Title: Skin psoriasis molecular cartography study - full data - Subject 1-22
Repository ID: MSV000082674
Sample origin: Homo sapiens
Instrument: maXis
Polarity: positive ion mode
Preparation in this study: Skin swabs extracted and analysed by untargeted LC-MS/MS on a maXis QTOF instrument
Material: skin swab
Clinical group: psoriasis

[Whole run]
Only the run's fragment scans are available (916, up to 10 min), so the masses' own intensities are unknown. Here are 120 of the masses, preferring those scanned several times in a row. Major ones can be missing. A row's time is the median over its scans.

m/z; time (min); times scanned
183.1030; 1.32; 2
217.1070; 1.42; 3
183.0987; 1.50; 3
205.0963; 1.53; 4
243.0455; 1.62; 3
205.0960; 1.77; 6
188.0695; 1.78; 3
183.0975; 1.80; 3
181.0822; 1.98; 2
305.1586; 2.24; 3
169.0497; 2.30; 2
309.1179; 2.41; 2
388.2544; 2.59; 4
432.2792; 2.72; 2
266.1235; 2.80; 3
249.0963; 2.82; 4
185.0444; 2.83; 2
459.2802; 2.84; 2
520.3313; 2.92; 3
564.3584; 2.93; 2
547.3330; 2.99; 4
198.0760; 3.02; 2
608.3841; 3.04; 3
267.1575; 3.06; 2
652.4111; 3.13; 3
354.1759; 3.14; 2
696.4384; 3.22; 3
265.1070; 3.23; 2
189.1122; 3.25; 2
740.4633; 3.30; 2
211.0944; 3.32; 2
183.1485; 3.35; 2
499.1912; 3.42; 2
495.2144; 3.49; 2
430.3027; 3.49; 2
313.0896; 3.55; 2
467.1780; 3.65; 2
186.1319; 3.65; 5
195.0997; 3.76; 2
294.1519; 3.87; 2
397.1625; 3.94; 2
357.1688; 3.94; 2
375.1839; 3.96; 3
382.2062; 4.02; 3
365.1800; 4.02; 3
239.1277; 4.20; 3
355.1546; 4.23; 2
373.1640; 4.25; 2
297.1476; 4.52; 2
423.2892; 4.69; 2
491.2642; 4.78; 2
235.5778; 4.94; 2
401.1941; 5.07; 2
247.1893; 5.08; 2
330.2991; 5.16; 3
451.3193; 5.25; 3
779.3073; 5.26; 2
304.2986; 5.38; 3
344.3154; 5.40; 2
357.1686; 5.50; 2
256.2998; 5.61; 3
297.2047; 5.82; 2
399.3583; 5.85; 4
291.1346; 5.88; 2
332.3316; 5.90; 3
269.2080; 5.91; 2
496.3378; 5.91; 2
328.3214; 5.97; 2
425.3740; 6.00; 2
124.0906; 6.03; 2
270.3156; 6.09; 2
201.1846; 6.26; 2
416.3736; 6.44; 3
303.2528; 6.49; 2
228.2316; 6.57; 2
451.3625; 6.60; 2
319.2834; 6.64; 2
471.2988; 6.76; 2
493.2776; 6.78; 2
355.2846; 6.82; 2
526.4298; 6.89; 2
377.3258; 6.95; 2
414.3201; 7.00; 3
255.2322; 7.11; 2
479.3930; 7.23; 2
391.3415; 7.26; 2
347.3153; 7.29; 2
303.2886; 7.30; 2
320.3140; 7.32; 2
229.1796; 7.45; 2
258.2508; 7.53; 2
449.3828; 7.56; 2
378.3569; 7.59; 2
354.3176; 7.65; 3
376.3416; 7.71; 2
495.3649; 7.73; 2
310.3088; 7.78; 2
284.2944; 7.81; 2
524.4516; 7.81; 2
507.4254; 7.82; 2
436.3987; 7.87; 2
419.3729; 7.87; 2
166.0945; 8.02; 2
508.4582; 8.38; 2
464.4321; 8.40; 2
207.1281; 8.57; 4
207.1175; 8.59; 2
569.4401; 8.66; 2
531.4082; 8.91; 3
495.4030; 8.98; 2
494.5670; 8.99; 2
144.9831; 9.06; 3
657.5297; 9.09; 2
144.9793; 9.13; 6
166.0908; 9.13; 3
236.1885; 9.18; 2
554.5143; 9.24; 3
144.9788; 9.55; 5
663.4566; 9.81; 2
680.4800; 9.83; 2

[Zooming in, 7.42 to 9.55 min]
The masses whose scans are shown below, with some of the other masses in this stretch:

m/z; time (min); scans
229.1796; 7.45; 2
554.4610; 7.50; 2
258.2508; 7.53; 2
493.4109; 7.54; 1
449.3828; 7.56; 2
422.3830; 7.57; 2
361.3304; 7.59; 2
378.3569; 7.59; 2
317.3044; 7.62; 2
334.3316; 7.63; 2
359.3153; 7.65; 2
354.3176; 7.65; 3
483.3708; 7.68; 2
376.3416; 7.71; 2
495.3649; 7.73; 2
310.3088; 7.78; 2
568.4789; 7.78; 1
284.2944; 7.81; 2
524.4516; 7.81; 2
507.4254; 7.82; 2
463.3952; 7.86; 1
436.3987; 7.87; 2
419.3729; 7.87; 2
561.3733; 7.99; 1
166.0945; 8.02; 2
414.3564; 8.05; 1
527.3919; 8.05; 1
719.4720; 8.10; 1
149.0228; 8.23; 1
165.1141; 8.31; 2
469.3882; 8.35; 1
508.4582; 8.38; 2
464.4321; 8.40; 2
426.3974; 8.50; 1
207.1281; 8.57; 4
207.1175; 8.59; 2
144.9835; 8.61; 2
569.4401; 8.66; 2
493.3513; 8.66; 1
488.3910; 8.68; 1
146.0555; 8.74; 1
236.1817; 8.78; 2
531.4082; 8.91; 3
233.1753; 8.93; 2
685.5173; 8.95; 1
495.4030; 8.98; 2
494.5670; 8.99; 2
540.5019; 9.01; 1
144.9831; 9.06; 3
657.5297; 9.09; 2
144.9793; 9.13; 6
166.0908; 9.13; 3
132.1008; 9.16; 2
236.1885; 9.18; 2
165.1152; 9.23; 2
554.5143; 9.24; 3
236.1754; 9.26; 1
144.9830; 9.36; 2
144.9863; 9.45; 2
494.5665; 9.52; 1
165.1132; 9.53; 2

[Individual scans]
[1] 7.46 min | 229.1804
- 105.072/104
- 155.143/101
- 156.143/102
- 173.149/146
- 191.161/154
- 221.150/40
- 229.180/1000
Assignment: Ion formula C13H25O3+; adduct and structure open. This scan alone may not settle the call.

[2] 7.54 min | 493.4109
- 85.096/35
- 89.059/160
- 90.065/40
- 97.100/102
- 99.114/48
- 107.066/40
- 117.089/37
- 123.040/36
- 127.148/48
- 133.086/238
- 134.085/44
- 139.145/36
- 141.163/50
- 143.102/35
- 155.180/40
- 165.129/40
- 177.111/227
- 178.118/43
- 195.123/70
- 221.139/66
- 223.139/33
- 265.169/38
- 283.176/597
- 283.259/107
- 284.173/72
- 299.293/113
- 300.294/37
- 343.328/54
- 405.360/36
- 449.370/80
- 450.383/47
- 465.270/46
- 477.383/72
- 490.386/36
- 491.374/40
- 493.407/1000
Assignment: Likely formula C27H56O7 ([M+H]+, ion C27H57O7+). Confidence 0.95.
Chance of each structure for C27H56O7 [M+H]+:
- CCCCCCCCCCCCCCCOCCOCCOCCOCCOCCOCCO: 0.45
- CC(C)CCCC(C)CCCC(C)CCOCCOCCOCCOCCOCCOCCO: 0.04
- none of these: 0.51
Assigned peaks:
- 97.100 C7H13+
- 127.148 C9H19+
- 141.163 C10H21+
- 155.180 C11H23+
- 195.123 C8H19O5+
- 283.176 C12H27O7+
- 299.293 C19H39O2+
- 405.360 C23H49O5+
- 493.407 C27H57O7+ (precursor)

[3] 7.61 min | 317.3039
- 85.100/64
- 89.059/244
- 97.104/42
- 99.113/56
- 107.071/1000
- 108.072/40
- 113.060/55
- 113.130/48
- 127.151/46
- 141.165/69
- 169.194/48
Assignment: Likely formula C19H40O3 ([M+H]+, ion C19H41O3+). Confidence 0.96.
Chance of each structure for C19H40O3 [M+H]+:
- 2-(2-pentadecoxyethoxy)ethanol, CCCCCCCCCCCCCCCOCCOCCO: 0.50
- 2-[2-(3,7,11-trimethyldodecoxy)ethoxy]ethanol, CC(C)CCCC(C)CCCC(C)CCOCCOCCO: 0.04
- none of these: 0.46
Assigned peaks:
- 85.100 C6H13+
- 107.071 C4H11O3+
- 169.194 C12H25+

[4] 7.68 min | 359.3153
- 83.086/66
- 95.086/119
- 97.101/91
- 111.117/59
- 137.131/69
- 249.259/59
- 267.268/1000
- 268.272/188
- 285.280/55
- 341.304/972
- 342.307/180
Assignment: Ion formula C21H43O4+; adduct and structure open. Confidence 1.00.
Assigned peaks:
- 83.086 C6H11+
- 95.086 C7H11+
- 97.101 C7H13+
- 111.117 C8H15+
- 249.259 C18H33+
- 267.268 C18H35O+
- 285.280 C18H37O2+
- 341.304 C21H41O3+

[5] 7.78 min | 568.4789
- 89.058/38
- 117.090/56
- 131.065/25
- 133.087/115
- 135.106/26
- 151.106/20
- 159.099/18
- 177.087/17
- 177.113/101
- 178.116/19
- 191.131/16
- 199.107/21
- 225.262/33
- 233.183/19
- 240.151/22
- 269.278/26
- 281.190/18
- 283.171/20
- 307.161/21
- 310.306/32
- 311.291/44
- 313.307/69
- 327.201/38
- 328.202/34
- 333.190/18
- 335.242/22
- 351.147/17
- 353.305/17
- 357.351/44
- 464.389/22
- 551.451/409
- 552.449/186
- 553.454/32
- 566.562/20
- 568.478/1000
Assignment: Ion formula C30H66NO8+; adduct and structure open. Confidence 0.98.
Assigned peaks:
- 117.090 C6H13O2+
- 327.201 C14H31O8+
- 551.451 C30H63O8+
- 552.449 C29H62NO8+
- 568.478 C30H66NO8+ (precursor)

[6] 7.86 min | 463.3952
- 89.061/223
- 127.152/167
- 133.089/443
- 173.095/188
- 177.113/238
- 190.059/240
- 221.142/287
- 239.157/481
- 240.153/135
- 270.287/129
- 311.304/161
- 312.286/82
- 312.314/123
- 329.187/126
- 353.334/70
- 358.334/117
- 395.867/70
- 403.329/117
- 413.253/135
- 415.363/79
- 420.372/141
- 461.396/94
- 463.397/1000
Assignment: Tentative composition C26H55O6+. This scan alone may not settle the call. Much of the strong signal is not assigned to this ion.

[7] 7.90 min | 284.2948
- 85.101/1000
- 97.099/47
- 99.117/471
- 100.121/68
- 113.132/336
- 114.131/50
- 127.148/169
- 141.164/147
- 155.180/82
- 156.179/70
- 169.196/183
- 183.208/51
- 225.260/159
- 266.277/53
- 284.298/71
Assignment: Ion formula C18H38NO+; adduct and structure open. Confidence 0.99.
Assigned peaks:
- 85.101 C6H13+
- 99.117 C7H15+
- 113.132 C8H17+
- 127.148 C9H19+
- 141.164 C10H21+
- 155.180 C11H23+
- 284.298 C18H38NO+ (precursor)

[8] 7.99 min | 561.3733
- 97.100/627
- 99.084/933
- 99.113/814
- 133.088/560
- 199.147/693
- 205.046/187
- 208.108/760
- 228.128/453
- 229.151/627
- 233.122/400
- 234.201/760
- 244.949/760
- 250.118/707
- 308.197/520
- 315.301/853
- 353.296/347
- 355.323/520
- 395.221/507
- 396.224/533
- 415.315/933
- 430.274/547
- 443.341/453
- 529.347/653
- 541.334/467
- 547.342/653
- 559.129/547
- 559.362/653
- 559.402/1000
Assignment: Neutral losses: CH4O to 529.347, C6H10O4 to 415.315. Low-mass fragments fit 97.100 C7H13+.

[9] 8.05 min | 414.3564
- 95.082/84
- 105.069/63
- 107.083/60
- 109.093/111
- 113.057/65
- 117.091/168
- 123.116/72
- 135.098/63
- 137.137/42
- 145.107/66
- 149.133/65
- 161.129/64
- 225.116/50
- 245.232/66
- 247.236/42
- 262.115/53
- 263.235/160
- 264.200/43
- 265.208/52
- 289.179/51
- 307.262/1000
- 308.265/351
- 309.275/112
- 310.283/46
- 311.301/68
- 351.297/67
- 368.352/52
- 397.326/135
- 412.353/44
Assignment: Tentative composition C24H48NO4+. Much of the strong signal is not assigned to this ion.

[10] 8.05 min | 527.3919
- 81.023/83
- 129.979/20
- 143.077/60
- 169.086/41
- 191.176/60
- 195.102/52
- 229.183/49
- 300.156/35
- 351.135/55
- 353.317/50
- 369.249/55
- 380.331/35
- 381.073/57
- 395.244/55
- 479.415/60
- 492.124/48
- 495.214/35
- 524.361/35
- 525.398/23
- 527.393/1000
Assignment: Ion formula C28H56NaO7+; adduct and structure open. Another ion of the same compound would help confirm this.

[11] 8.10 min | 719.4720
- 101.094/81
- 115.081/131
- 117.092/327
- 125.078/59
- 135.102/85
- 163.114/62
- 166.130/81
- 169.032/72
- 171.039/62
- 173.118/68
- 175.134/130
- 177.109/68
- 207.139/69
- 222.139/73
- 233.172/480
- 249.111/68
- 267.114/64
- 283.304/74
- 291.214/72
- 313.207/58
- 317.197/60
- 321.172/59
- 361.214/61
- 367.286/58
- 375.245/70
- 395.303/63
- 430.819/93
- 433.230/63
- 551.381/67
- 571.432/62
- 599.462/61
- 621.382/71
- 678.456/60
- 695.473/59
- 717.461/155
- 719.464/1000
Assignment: Low-mass fragments fit 171.039 C6H7N2O4+, 135.102 C6H15O3+, 117.092 C6H13O2+.

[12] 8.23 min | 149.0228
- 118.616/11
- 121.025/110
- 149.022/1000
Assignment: Tentative composition C8H5O3+. This scan alone may not settle the call.

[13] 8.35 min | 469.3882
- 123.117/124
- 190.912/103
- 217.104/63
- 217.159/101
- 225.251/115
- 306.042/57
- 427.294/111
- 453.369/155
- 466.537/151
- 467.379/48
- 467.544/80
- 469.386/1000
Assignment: Tentative composition C26H54NaO5+. Another ion of the same compound would help confirm this.

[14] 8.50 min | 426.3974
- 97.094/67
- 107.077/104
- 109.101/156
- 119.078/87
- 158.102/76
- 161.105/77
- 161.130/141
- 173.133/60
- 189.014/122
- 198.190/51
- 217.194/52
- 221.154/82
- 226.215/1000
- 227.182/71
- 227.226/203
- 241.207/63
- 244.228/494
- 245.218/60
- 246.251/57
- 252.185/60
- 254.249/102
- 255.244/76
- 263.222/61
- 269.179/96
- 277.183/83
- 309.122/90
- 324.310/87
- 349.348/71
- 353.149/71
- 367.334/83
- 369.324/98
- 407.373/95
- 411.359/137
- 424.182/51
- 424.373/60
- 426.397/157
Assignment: Likely formula C26H51NO3 ([M+H]+, ion C26H52NO3+). This scan alone may not settle the call. Confidence 0.77.
Chance of each structure for C26H51NO3 [M+H]+:
- 2-(dodecanoylamino)ethyl dodecanoate, CCCCCCCCCCCC(=O)NCCOC(=O)CCCCCCCCCCC: 0.10
- CCCCCCCCCCCC(=O)N(CCO)C(=O)CCCCCCCCCCC (in silico): 0.05
- none of these: 0.85
Assigned peaks:
- 109.101 C8H13+
- 173.133 C13H17+
- 217.194 C16H25+
- 221.154 C14H21O2+
- 226.215 C14H28NO+
- 244.228 C14H30NO2+
- 254.249 C16H32NO+
- 349.348 C24H45O+
- 426.397 C26H52NO3+ (precursor)

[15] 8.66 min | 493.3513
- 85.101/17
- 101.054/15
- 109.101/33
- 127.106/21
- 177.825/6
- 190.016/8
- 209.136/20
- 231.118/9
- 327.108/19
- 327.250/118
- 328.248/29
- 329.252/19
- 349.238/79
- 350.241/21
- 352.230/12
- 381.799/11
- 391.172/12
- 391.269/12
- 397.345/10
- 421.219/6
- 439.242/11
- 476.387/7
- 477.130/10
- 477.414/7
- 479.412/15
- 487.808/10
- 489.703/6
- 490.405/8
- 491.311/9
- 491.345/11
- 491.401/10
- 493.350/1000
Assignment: Tentative composition C27H50NaO6+.

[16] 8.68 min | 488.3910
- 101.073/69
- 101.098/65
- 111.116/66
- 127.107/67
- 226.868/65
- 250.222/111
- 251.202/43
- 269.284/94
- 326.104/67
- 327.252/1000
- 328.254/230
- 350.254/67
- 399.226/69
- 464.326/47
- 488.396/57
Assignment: Tentative composition C27H54NO6+. Confidence 0.51.
Assigned peaks:
- 111.116 C8H15+
- 251.202 C16H27O2+
- 269.284 C18H37O+
- 327.252 C19H35O4+
- 350.254 C17H36NO6+
- 488.396 C27H54NO6+ (precursor)

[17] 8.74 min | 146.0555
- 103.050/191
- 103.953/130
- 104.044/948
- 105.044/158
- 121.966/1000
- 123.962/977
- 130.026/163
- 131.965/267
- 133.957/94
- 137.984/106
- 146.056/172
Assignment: Neutral losses: C2H2O to 104.044, HNCO to 103.050.

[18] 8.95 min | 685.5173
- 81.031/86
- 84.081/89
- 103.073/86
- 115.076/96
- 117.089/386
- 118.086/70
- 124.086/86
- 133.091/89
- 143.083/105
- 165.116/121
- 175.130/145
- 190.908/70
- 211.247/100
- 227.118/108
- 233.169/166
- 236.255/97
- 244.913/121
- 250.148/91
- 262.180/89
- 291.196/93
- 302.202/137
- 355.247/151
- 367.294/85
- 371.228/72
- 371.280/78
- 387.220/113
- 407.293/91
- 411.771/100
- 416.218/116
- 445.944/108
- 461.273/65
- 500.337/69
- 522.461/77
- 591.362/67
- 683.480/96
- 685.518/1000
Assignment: Low-mass fragments fit 118.086 C5H12NO2+, 115.076 C6H11O2+, 84.081 C5H10N+.

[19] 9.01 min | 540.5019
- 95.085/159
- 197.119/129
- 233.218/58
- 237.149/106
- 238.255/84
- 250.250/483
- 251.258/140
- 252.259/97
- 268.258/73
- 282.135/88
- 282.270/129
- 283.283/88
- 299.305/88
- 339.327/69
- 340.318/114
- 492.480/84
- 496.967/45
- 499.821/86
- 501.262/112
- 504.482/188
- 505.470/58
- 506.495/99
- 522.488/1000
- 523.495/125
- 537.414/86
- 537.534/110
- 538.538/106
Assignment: Tentative composition C33H66NO4+. This scan alone may not settle the call. Confidence 0.73.
Assigned peaks:
- 95.085 C7H11+
- 237.149 C14H21O3+
- 339.327 C22H43O2+
- 340.318 C21H42NO2+
- 492.480 C32H62NO2+
- 522.488 C33H64NO3+

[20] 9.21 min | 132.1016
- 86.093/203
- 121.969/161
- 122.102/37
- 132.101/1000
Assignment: Ion formula C6H14NO2+; adduct and structure open.

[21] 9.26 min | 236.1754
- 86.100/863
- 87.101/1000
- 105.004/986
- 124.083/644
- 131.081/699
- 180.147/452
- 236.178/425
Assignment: Tentative composition C11H27NO2P+. This scan alone may not settle the call.

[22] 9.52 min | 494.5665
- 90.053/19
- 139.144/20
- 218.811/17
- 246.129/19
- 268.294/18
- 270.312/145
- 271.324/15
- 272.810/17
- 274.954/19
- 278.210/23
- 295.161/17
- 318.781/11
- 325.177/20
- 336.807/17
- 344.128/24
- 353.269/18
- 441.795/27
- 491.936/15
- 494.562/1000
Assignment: Tentative composition C34H72N+.

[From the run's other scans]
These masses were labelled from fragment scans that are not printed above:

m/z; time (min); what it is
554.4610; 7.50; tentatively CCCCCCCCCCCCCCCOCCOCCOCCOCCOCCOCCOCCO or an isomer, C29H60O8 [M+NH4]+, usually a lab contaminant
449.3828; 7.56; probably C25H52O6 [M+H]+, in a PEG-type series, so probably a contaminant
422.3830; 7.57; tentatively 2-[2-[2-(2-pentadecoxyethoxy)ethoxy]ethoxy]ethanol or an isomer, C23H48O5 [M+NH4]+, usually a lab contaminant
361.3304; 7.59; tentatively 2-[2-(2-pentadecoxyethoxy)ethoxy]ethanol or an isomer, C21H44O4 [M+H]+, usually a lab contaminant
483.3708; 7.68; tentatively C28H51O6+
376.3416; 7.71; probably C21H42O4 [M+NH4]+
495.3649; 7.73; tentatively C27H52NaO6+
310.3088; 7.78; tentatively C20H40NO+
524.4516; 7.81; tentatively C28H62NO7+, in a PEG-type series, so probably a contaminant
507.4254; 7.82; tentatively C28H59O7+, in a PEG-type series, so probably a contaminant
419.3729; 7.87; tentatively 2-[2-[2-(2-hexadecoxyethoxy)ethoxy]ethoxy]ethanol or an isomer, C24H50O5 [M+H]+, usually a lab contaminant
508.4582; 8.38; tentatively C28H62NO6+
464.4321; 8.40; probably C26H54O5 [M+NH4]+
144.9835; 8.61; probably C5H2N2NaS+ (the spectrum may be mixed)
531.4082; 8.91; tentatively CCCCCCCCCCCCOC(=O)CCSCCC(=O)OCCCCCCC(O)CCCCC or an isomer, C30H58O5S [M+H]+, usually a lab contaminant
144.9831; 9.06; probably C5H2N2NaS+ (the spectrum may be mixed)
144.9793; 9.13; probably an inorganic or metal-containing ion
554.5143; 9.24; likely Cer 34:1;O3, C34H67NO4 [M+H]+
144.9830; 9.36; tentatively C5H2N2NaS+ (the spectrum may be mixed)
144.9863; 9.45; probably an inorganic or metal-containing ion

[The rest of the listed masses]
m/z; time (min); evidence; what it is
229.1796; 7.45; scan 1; probably C13H25O3+
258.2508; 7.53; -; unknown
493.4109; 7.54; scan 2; probably C27H56O7 [M+H]+, in a PEG-type series, so probably a contaminant
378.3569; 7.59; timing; probably [M+NH4]+ of the molecule that gives 361.3304 (tentatively 2-[2-(2-pentadecoxyethoxy)ethoxy]ethanol or an isomer), usually a lab contaminant
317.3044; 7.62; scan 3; probably C19H40O3 [M+H]+, in a PEG-type series, so probably a contaminant
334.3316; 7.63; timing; probably [M+NH4]+ of the molecule that gives 317.3044 (C19H40O3), in a PEG-type series, so probably a contaminant
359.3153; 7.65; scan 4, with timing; probably [M+H]+ of the molecule that gives 376.3416 (C21H42O4)
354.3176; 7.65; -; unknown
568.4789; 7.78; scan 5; C30H66NO8+, in a PEG-type series, so probably a contaminant
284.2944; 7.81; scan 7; C18H38NO+
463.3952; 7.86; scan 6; tentatively C26H55O6+ (the spectrum may be mixed)
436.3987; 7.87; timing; probably [M+NH4]+ of the molecule that gives 419.3729 (C24H50O5), usually a lab contaminant
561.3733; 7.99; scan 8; unknown
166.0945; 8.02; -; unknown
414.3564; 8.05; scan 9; tentatively C24H48NO4+ (the spectrum may be mixed)
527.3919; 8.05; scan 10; probably C28H56NaO7+
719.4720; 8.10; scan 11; unknown
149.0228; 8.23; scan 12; tentatively C8H5O3+
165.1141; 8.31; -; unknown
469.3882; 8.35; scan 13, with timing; probably [M+Na]+ of the molecule that gives 464.4321 (C26H54O5)
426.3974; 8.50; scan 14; probably C26H51NO3 [M+H]+
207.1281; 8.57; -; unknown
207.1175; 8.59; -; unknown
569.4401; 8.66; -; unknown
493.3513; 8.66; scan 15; tentatively C27H50NaO6+
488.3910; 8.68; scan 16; tentatively C27H54NO6+
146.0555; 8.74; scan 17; unknown
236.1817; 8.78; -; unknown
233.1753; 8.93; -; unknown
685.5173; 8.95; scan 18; unknown
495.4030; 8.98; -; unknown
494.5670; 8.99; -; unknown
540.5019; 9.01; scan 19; tentatively C33H66NO4+
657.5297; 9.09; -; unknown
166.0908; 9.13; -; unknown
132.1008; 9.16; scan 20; probably C6H14NO2+
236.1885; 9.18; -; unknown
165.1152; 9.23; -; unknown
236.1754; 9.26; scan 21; tentatively C11H27NO2P+
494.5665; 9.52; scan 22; tentatively C34H72N+
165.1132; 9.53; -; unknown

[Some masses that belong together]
- At 7.59 min, 2 masses probably come from one molecule, tentatively 2-[2-(2-pentadecoxyethoxy)ethoxy]ethanol or an isomer (C21H44O4), usually a lab contaminant: 361.3304 [M+H]+ and 378.3569 [M+NH4]+.
- At 7.62 min, 2 masses probably come from one molecule, C19H40O3, in a PEG-type series, so probably a contaminant: 317.3044 [M+H]+ and 334.3316 [M+NH4]+.
- At 7.71 min, 2 masses probably come from one molecule, C21H42O4: 376.3416 [M+NH4]+ and 359.3153 [M+H]+.
- At 7.87 min, 2 masses probably come from one molecule, tentatively 2-[2-[2-(2-hexadecoxyethoxy)ethoxy]ethoxy]ethanol or an isomer (C24H50O5), usually a lab contaminant: 419.3729 [M+H]+ and 436.3987 [M+NH4]+.
- At 8.40 min, 2 masses probably come from one molecule, C26H54O5: 464.4321 [M+NH4]+ and 469.3882 [M+Na]+.